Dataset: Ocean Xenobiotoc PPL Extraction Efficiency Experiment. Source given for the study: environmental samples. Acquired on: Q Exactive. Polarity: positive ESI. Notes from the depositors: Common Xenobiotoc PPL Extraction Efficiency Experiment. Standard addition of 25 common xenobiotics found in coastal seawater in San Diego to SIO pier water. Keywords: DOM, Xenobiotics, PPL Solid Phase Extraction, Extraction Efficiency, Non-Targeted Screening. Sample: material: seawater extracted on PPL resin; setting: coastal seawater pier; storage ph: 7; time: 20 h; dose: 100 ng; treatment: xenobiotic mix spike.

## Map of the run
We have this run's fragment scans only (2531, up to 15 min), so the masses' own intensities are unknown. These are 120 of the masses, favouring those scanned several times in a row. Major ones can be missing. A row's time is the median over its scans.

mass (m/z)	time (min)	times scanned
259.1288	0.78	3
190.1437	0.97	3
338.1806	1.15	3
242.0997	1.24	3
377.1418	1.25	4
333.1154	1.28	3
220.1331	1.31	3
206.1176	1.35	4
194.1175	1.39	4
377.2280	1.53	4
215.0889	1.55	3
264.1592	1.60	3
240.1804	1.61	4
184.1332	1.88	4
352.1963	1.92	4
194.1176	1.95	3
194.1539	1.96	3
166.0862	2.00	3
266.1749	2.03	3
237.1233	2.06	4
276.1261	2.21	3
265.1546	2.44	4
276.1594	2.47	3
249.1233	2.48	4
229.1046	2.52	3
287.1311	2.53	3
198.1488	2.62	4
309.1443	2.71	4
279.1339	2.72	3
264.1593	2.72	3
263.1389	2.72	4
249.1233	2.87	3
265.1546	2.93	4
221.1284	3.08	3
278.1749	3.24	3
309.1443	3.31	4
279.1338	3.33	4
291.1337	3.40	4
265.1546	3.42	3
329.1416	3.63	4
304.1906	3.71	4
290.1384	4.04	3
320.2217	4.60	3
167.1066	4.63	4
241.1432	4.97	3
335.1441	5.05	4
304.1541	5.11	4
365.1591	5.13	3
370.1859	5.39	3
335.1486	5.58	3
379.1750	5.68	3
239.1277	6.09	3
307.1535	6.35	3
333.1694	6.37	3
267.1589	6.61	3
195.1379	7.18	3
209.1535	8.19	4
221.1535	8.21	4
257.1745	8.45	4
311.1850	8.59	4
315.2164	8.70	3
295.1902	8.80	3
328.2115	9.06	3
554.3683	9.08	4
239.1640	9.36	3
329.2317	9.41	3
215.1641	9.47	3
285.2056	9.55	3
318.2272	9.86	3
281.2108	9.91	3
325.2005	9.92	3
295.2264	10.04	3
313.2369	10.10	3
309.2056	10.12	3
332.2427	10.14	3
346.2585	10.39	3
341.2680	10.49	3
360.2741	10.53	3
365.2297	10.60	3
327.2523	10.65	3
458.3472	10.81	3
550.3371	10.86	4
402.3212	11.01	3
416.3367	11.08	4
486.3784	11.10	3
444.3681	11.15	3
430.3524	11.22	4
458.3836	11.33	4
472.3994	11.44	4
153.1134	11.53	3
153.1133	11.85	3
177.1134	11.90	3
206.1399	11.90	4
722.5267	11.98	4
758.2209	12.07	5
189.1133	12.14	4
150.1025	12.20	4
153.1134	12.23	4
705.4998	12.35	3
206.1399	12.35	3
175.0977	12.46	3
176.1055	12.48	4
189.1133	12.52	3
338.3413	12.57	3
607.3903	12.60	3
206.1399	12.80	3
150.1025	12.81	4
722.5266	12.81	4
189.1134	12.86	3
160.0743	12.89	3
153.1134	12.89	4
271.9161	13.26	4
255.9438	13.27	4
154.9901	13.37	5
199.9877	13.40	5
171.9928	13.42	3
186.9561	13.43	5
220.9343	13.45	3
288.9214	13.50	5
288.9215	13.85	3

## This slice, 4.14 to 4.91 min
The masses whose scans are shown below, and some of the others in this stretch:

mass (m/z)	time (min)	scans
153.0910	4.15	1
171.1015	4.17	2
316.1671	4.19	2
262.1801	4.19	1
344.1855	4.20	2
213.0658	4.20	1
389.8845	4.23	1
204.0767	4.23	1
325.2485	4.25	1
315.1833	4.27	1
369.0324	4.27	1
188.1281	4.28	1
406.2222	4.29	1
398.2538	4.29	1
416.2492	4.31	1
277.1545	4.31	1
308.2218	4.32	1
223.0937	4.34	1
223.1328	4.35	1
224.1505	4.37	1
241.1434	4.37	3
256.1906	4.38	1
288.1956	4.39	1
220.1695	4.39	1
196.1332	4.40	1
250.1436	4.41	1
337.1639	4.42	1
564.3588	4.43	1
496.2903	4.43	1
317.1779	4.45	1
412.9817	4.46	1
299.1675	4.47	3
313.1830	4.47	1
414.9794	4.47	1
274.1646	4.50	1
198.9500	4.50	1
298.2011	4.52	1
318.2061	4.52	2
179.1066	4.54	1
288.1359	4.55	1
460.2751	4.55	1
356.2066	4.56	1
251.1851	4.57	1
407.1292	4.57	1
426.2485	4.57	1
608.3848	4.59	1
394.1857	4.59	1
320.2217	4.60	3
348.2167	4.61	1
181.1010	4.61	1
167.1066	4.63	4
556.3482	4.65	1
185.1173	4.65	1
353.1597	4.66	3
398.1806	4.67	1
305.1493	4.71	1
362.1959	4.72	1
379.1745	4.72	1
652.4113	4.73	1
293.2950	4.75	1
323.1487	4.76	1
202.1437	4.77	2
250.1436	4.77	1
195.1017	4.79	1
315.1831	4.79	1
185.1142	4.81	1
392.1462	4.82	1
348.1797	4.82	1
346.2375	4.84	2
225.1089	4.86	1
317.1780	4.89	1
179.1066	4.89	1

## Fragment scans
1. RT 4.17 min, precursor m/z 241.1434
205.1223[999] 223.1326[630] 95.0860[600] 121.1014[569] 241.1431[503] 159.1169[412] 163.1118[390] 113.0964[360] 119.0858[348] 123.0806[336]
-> Likely formula C13H20O4 ([M+H]+, ion C13H21O4+).
Peak formulas, by exact mass:
95.0860: C7H11+
113.0964: C7H13O+
119.0858: C9H11+
123.0806: C8H11O+
159.1169: C12H15+
163.1118: C11H15O+
205.1223: C13H17O2+
223.1326: C13H19O3+
241.1431: C13H21O4+ (precursor)

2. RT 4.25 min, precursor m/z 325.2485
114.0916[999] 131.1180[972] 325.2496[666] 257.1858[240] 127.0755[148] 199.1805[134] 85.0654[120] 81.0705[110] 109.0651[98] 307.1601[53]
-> The ion is C18H33N2O3+.
Peak formulas, by exact mass:
81.0705: C6H9+
85.0654: C5H9O+
109.0651: C7H9O+
114.0916: C6H12NO+
127.0755: C7H11O2+
131.1180: C6H15N2O+
199.1805: C11H23N2O+
257.1858: C13H25N2O3+
325.2496: C18H33N2O3+ (precursor)

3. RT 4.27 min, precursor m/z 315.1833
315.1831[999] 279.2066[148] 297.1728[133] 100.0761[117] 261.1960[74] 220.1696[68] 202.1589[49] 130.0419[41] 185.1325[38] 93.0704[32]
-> Precursor loses H2O to 297.1728, HCl to 279.2066. Small ions: 100.0761 C5H10NO+, 93.0704 C7H9+. Candidate ion formulas, none certain: C16H28ClN2O2+, score 0.17. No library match.

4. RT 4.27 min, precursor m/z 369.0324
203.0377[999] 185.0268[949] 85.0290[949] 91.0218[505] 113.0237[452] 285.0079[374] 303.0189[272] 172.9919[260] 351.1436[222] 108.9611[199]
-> Ion formula probably C14H19Cl2O5S+.
Peak formulas, by exact mass:
85.0290: C4H5O2+
91.0218: C3H7OS+
108.9611: C3H3Cl2+
113.0237: C5H5O3+
172.9919: C8H7Cl2+
185.0268: C8H9O3S+
203.0377: C8H11O4S+
285.0079: C13H11Cl2O3+
303.0189: C13H13Cl2O4+

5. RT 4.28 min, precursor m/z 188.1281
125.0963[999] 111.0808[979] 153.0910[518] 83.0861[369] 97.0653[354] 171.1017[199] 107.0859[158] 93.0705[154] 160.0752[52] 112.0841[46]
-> The ion is C9H18NO3+. Class: Lactones.
Peak formulas, by exact mass:
83.0861: C6H11+
93.0705: C7H9+
97.0653: C6H9O+
107.0859: C8H11+
111.0808: C7H11O+
125.0963: C8H13O+
153.0910: C9H13O2+
171.1017: C9H15O3+

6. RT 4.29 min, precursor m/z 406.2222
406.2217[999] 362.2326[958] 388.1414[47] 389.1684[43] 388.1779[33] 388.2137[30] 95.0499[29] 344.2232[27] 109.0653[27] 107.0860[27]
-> Ion formula probably C22H32NO6+.
Peak formulas, by exact mass:
362.2326: C21H32NO4+
406.2217: C22H32NO6+ (precursor)

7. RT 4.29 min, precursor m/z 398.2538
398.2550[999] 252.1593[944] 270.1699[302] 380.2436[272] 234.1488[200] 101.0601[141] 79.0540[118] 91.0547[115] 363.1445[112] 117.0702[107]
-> Ion formula probably C21H36NO6+.
Peak formulas, by exact mass:
79.0540: C6H7+
91.0547: C7H7+
101.0601: C5H9O2+
117.0702: C9H9+
234.1488: C14H20NO2+
252.1593: C14H22NO3+
270.1699: C14H24NO4+
380.2436: C21H34NO5+
398.2550: C21H36NO6+ (precursor)

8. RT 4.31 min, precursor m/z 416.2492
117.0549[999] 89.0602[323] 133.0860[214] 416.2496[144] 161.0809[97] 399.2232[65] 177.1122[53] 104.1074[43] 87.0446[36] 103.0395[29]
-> Tentatively COC(=O)COCCOCCOCCOCCOCCOCCOCCO or a related isomer (C17H34O10, [M+NH4]+). Class: Carboxylic acids and derivatives.
Possible structures for C17H34O10 [M+NH4]+ (probability):
COC(=O)COCCOCCOCCOCCOCCOCCOCCO (38%)
not listed (62%)
Peak formulas, by exact mass:
89.0602: C4H9O2+
117.0549: C5H9O3+
161.0809: C7H13O4+
177.1122: C8H17O4+
399.2232: C17H35O10+
416.2496: C17H38NO10+ (precursor)

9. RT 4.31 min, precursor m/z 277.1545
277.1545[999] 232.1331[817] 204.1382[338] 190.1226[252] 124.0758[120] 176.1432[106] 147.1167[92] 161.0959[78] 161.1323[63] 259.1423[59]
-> Likely formula C15H20N2O3 ([M+H]+, ion C15H21N2O3+).
Peak formulas, by exact mass:
124.0758: C7H10NO+
147.1167: C11H15+
161.0959: C11H13O+
161.1323: C12H17+
176.1432: C12H18N+
190.1226: C12H16NO+
204.1382: C13H18NO+
232.1331: C14H18NO2+
277.1545: C15H21N2O3+ (precursor)

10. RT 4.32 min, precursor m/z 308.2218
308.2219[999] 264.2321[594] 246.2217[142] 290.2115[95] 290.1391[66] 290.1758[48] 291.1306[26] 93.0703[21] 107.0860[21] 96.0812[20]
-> Ion formula probably C18H30NO3+.
Peak formulas, by exact mass:
246.2217: C17H28N+
264.2321: C17H30NO+
290.2115: C18H28NO2+
308.2219: C18H30NO3+ (precursor)

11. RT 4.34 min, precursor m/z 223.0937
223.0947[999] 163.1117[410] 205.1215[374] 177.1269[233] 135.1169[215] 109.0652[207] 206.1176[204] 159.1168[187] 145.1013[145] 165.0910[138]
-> Likely formula C10H16O4 ([M+Na]+, ion C10H16NaO4+).
Peak formulas, by exact mass:
109.0652: C7H9O+
165.0910: C10H13O2+
223.0947: C10H16NaO4+ (precursor)

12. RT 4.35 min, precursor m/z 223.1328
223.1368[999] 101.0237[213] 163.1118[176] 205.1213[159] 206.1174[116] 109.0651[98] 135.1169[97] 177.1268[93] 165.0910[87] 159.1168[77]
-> Precursor loses CH2O2 to 177.1268, C2H4O2 to 163.1118, CH2O2 + H2O to 159.1168. Small ions: 163.1118 C11H15O+, 159.1168 C12H15+, 135.1169 C10H15+, 109.0651 C7H9O+, 101.0237 C4H5O3+. Formula: undetermined. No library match.

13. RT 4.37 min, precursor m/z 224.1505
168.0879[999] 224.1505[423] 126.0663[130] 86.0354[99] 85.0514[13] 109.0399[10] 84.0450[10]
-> The ion is C10H18N5O+. Class: Triazines.
Peak formulas, by exact mass:
126.0663: C5H8N3O+
168.0879: C6H10N5O+
224.1505: C10H18N5O+ (precursor)

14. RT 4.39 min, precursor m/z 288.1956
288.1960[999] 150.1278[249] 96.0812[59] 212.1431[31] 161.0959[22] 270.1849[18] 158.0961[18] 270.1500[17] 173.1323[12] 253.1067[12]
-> The ion is C18H26NO2+.
Peak formulas, by exact mass:
96.0812: C6H10N+
150.1278: C10H16N+
158.0961: C11H12N+
161.0959: C11H13O+
173.1323: C13H17+
212.1431: C15H18N+
288.1960: C18H26NO2+ (precursor)

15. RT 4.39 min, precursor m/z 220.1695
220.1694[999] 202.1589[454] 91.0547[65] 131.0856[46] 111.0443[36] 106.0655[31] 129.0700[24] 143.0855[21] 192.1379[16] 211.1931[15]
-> Likely formula C14H21NO ([M+H]+, ion C14H22NO+).
Peak formulas, by exact mass:
91.0547: C7H7+
106.0655: C7H8N+
131.0856: C10H11+
143.0855: C11H11+
202.1589: C14H20N+
220.1694: C14H22NO+ (precursor)

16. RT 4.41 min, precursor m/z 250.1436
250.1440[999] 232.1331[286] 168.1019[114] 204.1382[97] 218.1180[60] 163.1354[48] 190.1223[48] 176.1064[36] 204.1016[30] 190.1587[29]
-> The ion is C14H20NO3+.
Peak formulas, by exact mass:
163.1354: C11H17N+•
168.1019: C9H14NO2+
190.1223: C12H16NO+
204.1016: C12H14NO2+
204.1382: C13H18NO+
218.1180: C13H16NO2+
232.1331: C14H18NO2+
250.1440: C14H20NO3+ (precursor)

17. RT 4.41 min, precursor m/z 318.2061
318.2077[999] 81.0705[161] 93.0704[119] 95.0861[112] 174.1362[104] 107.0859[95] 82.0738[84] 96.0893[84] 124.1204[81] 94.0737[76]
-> The ion is C19H28NO3+.
Peak formulas, by exact mass:
81.0705: C6H9+
93.0704: C7H9+
95.0861: C7H11+
107.0859: C8H11+
318.2077: C19H28NO3+ (precursor)

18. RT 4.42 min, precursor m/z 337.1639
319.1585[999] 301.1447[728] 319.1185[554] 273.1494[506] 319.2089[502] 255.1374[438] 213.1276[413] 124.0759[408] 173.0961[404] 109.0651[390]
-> Likely formula C18H24O6 ([M+H]+, ion C18H25O6+).
Peak formulas, by exact mass:
109.0651: C7H9O+
173.0961: C12H13O+
213.1276: C15H17O+
273.1494: C17H21O3+
301.1447: C18H21O4+

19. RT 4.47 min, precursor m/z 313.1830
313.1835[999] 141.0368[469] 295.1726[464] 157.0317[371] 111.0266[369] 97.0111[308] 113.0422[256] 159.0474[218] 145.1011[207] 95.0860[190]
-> Ion formula probably C17H29O3S+.
Peak formulas, by exact mass:
95.0860: C7H11+
97.0111: C5H5S+
111.0266: C6H7S+
113.0422: C6H9S+
141.0368: C7H9OS+
145.1011: C11H13+
157.0317: C7H9O2S+
159.0474: C7H11O2S+
295.1726: C17H27O2S+
313.1835: C17H29O3S+ (precursor)

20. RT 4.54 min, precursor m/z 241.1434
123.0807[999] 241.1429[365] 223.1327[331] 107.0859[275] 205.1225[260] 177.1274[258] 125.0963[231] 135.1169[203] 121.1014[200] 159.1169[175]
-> Likely formula C13H20O4 ([M+H]+, ion C13H21O4+).
Peak formulas, by exact mass:
107.0859: C8H11+
123.0807: C8H11O+
125.0963: C8H13O+
135.1169: C10H15+
159.1169: C12H15+
177.1274: C12H17O+
205.1225: C13H17O2+
223.1327: C13H19O3+
241.1429: C13H21O4+ (precursor)

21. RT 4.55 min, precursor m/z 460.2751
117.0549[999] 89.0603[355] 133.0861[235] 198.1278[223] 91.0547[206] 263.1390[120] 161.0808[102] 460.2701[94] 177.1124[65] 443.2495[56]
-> The ion is C19H42NO11+. Class: Carboxylic acids and derivatives.
Peak formulas, by exact mass:
89.0603: C4H9O2+
91.0547: C7H7+
117.0549: C5H9O3+
161.0808: C7H13O4+
177.1124: C8H17O4+
198.1278: C14H16N+
443.2495: C19H39O11+

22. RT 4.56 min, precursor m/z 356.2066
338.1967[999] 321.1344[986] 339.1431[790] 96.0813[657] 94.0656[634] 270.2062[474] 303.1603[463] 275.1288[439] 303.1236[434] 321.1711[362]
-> The ion is C18H30NO6+.
Peak formulas, by exact mass:
94.0656: C6H8N+
96.0813: C6H10N+
270.2062: C15H28NO3+
275.1288: C16H19O4+
303.1603: C18H23O4+
321.1711: C18H25O5+
338.1967: C18H28NO5+

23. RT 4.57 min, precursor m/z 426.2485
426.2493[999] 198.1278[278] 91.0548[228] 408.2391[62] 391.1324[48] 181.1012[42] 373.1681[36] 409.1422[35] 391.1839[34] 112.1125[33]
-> Ion formula probably C22H36NO7+. This scan alone may not settle the call.
Peak formulas, by exact mass:
91.0548: C7H7+
181.1012: C14H13+
198.1278: C14H16N+
408.2391: C22H34NO6+
426.2493: C22H36NO7+ (precursor)

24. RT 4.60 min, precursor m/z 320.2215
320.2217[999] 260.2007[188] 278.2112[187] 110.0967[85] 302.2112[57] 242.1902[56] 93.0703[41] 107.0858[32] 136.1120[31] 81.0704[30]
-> The ion is C19H30NO3+.
Peak formulas, by exact mass:
81.0704: C6H9+
93.0703: C7H9+
107.0858: C8H11+
110.0967: C7H12N+
136.1120: C9H14N+
242.1902: C17H24N+
260.2007: C17H26NO+
278.2112: C17H28NO2+
320.2217: C19H30NO3+ (precursor)

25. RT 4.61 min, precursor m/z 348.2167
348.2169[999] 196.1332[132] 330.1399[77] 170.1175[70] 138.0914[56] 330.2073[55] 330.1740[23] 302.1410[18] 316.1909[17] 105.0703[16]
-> The ion is C20H30NO4+.
Peak formulas, by exact mass:
105.0703: C8H9+
138.0914: C8H12NO+
170.1175: C9H16NO2+
196.1332: C11H18NO2+
316.1909: C19H26NO3+
330.2073: C20H28NO3+
348.2169: C20H30NO4+ (precursor)

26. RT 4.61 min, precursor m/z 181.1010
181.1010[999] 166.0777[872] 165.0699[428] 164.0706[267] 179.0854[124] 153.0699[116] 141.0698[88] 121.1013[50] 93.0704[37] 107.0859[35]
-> The ion is C14H13+.
Peak formulas, by exact mass:
93.0704: C7H9+
141.0698: C11H9+
153.0699: C12H9+
165.0699: C13H9+
166.0777: C13H10+•
181.1010: C14H13+ (precursor)

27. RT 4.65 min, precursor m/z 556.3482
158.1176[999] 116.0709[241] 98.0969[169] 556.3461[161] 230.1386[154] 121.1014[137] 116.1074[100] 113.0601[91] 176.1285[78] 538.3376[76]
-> Likely formula C29H49NO9 ([M+H]+, ion C29H50NO9+). Class: Organooxygen compounds.
Possible structures for C29H49NO9 [M+H]+ (probability):
CCC1OC(=O)C(C)C(O)C(C)C(OC2OC(C)CC(N(C)C)C2O)C2(C)CC(C)C3(OC1(C)C=C3CO)O2 (20%)
CCC1OOC(=O)C(C)C(O)C(C)C(OC2OC(C)CC(N(C)C)C2O)C2(C)CC(C)C3(OC1(C)C=C3C)O2 (4%)
CCC1OC(=O)C(C)C(=O)C(C)C(OC2OC(C)CC(N(C)C)C2O)C2(C)CC(C)C3(O2)OC1(C)C(O)C3C (in silico) (3%)
not listed (73%)
Peak formulas, by exact mass:
98.0969: C6H12N+
113.0601: C6H9O2+
116.0709: C5H10NO2+
116.1074: C6H14NO+
158.1176: C8H16NO2+
176.1285: C8H18NO3+
230.1386: C11H20NO4+
538.3376: C29H48NO8+
556.3461: C29H50NO9+ (precursor)

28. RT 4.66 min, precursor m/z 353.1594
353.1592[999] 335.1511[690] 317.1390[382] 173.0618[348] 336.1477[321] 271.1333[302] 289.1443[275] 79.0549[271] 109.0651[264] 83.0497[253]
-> Likely formula C18H24O7 ([M+H]+, ion C18H25O7+).
Peak formulas, by exact mass:
79.0549: C6H7+
83.0497: C5H7O+
109.0651: C7H9O+
271.1333: C17H19O3+
289.1443: C17H21O4+
317.1390: C18H21O5+
353.1592: C18H25O7+ (precursor)

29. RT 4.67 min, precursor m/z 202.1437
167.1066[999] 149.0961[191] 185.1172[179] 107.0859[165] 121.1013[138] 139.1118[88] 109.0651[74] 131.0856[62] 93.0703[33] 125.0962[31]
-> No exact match. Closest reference: gamma-Octanolactone, CCCCC1CCC(=O)O1 ([M+NH4]+ 160.1332), shifted by +42.0106 (+C2H2O). Likely C10H16O3, observed as [M+NH4]+. The link is tentative.
Peak formulas, by exact mass:
107.0859: C8H11+
109.0651: C7H9O+
125.0962: C8H13O+
139.1118: C9H15O+
149.0961: C10H13O+
167.1066: C10H15O2+
185.1172: C10H17O3+

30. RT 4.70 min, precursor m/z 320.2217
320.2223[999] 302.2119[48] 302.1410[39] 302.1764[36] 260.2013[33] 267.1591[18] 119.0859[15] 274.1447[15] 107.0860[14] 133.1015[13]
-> The ion is C19H30NO3+.
Peak formulas, by exact mass:
107.0860: C8H11+
119.0859: C9H11+
260.2013: C17H26NO+
302.2119: C19H28NO2+
320.2223: C19H30NO3+ (precursor)

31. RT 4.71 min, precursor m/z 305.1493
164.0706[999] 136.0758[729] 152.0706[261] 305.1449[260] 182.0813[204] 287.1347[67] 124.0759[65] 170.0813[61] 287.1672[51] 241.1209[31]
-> The ion is C16H21N2O4+. Class: Pyridines and derivatives.
Peak formulas, by exact mass:
124.0759: C7H10NO+
136.0758: C8H10NO+
152.0706: C8H10NO2+
164.0706: C9H10NO2+
170.0813: C8H12NO3+
182.0813: C9H12NO3+

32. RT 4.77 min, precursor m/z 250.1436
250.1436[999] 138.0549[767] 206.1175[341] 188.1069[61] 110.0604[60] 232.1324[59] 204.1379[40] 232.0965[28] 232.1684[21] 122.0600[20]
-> The ion is C14H20NO3+.
Peak formulas, by exact mass:
110.0604: C6H8NO+
138.0549: C7H8NO2+
188.1069: C12H14NO+
204.1379: C13H18NO+
206.1175: C12H16NO2+
250.1436: C14H20NO3+ (precursor)

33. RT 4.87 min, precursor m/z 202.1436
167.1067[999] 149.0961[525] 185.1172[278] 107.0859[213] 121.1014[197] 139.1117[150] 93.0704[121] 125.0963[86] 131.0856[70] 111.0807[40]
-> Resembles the [M+NH4]+ spectrum of gamma-Octanolactone (CCCCC1CCC(=O)O1, m/z 160.1332); the precursor differs by +C2H2O. Ion C10H20NO3+, neutral C10H16O3. The scaffold is a hypothesis.
Peak formulas, by exact mass:
107.0859: C8H11+
111.0807: C7H11O+
125.0963: C8H13O+
139.1117: C9H15O+
149.0961: C10H13O+
167.1067: C10H15O2+
185.1172: C10H17O3+

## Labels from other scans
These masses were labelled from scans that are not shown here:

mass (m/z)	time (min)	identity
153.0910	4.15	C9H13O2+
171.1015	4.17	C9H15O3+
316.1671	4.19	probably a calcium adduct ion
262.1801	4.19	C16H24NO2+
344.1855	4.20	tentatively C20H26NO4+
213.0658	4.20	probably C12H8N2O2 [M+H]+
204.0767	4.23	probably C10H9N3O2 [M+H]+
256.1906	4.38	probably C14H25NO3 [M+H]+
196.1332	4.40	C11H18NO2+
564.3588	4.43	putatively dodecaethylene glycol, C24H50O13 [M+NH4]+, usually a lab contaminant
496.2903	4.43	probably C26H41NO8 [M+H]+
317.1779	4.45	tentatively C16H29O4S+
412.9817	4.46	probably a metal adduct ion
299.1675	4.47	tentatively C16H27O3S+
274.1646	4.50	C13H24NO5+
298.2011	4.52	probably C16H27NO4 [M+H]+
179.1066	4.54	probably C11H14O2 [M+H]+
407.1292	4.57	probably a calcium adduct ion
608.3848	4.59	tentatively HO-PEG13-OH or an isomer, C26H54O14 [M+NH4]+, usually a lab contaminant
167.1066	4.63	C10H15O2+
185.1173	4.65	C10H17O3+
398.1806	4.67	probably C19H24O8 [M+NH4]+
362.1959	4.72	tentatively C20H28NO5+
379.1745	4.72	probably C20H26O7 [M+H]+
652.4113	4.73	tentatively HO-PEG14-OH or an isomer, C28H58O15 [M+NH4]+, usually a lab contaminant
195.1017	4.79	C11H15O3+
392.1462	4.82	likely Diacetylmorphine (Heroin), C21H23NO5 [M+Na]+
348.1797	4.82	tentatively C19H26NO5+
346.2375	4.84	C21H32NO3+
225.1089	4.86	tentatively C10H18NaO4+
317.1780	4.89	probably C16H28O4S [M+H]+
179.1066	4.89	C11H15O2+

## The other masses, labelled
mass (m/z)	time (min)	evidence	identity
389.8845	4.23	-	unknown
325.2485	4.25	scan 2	C18H33N2O3+
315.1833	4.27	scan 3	unknown
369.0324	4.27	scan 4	tentatively C14H19Cl2O5S+
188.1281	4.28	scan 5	C9H18NO3+
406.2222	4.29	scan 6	tentatively C22H32NO6+
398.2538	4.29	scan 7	tentatively C21H36NO6+
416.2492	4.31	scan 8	tentatively COC(=O)COCCOCCOCCOCCOCCOCCOCCO or an isomer, C17H34O10 [M+NH4]+, usually a lab contaminant
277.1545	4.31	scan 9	probably C15H20N2O3 [M+H]+
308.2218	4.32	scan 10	tentatively C18H30NO3+
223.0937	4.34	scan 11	probably C10H16O4 [M+Na]+
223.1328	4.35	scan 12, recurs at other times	unknown (perhaps background, or a peak's tail)
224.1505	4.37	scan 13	C10H18N5O+
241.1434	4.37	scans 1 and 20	probably C13H20O4 [M+H]+
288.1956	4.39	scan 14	C18H26NO2+
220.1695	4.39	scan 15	probably C14H21NO [M+H]+
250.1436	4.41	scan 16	C14H20NO3+
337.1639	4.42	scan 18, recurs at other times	probably C18H24O6 [M+H]+ (perhaps background, or a peak's tail)
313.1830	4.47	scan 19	tentatively C17H29O3S+
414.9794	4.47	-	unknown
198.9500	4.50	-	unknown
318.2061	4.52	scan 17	C19H28NO3+
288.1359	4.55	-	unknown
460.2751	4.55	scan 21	C19H42NO11+
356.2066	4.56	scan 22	C18H30NO6+
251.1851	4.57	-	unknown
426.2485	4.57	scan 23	tentatively C22H36NO7+
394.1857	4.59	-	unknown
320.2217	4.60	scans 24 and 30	C19H30NO3+
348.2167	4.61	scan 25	C20H30NO4+
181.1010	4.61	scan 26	C14H13+
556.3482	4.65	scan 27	probably C29H49NO9 [M+H]+
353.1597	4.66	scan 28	probably C18H24O7 [M+H]+
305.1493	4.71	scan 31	C16H21N2O4+
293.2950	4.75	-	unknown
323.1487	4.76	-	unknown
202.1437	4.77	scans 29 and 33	probably C10H16O3 [M+NH4]+
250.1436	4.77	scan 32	C14H20NO3+
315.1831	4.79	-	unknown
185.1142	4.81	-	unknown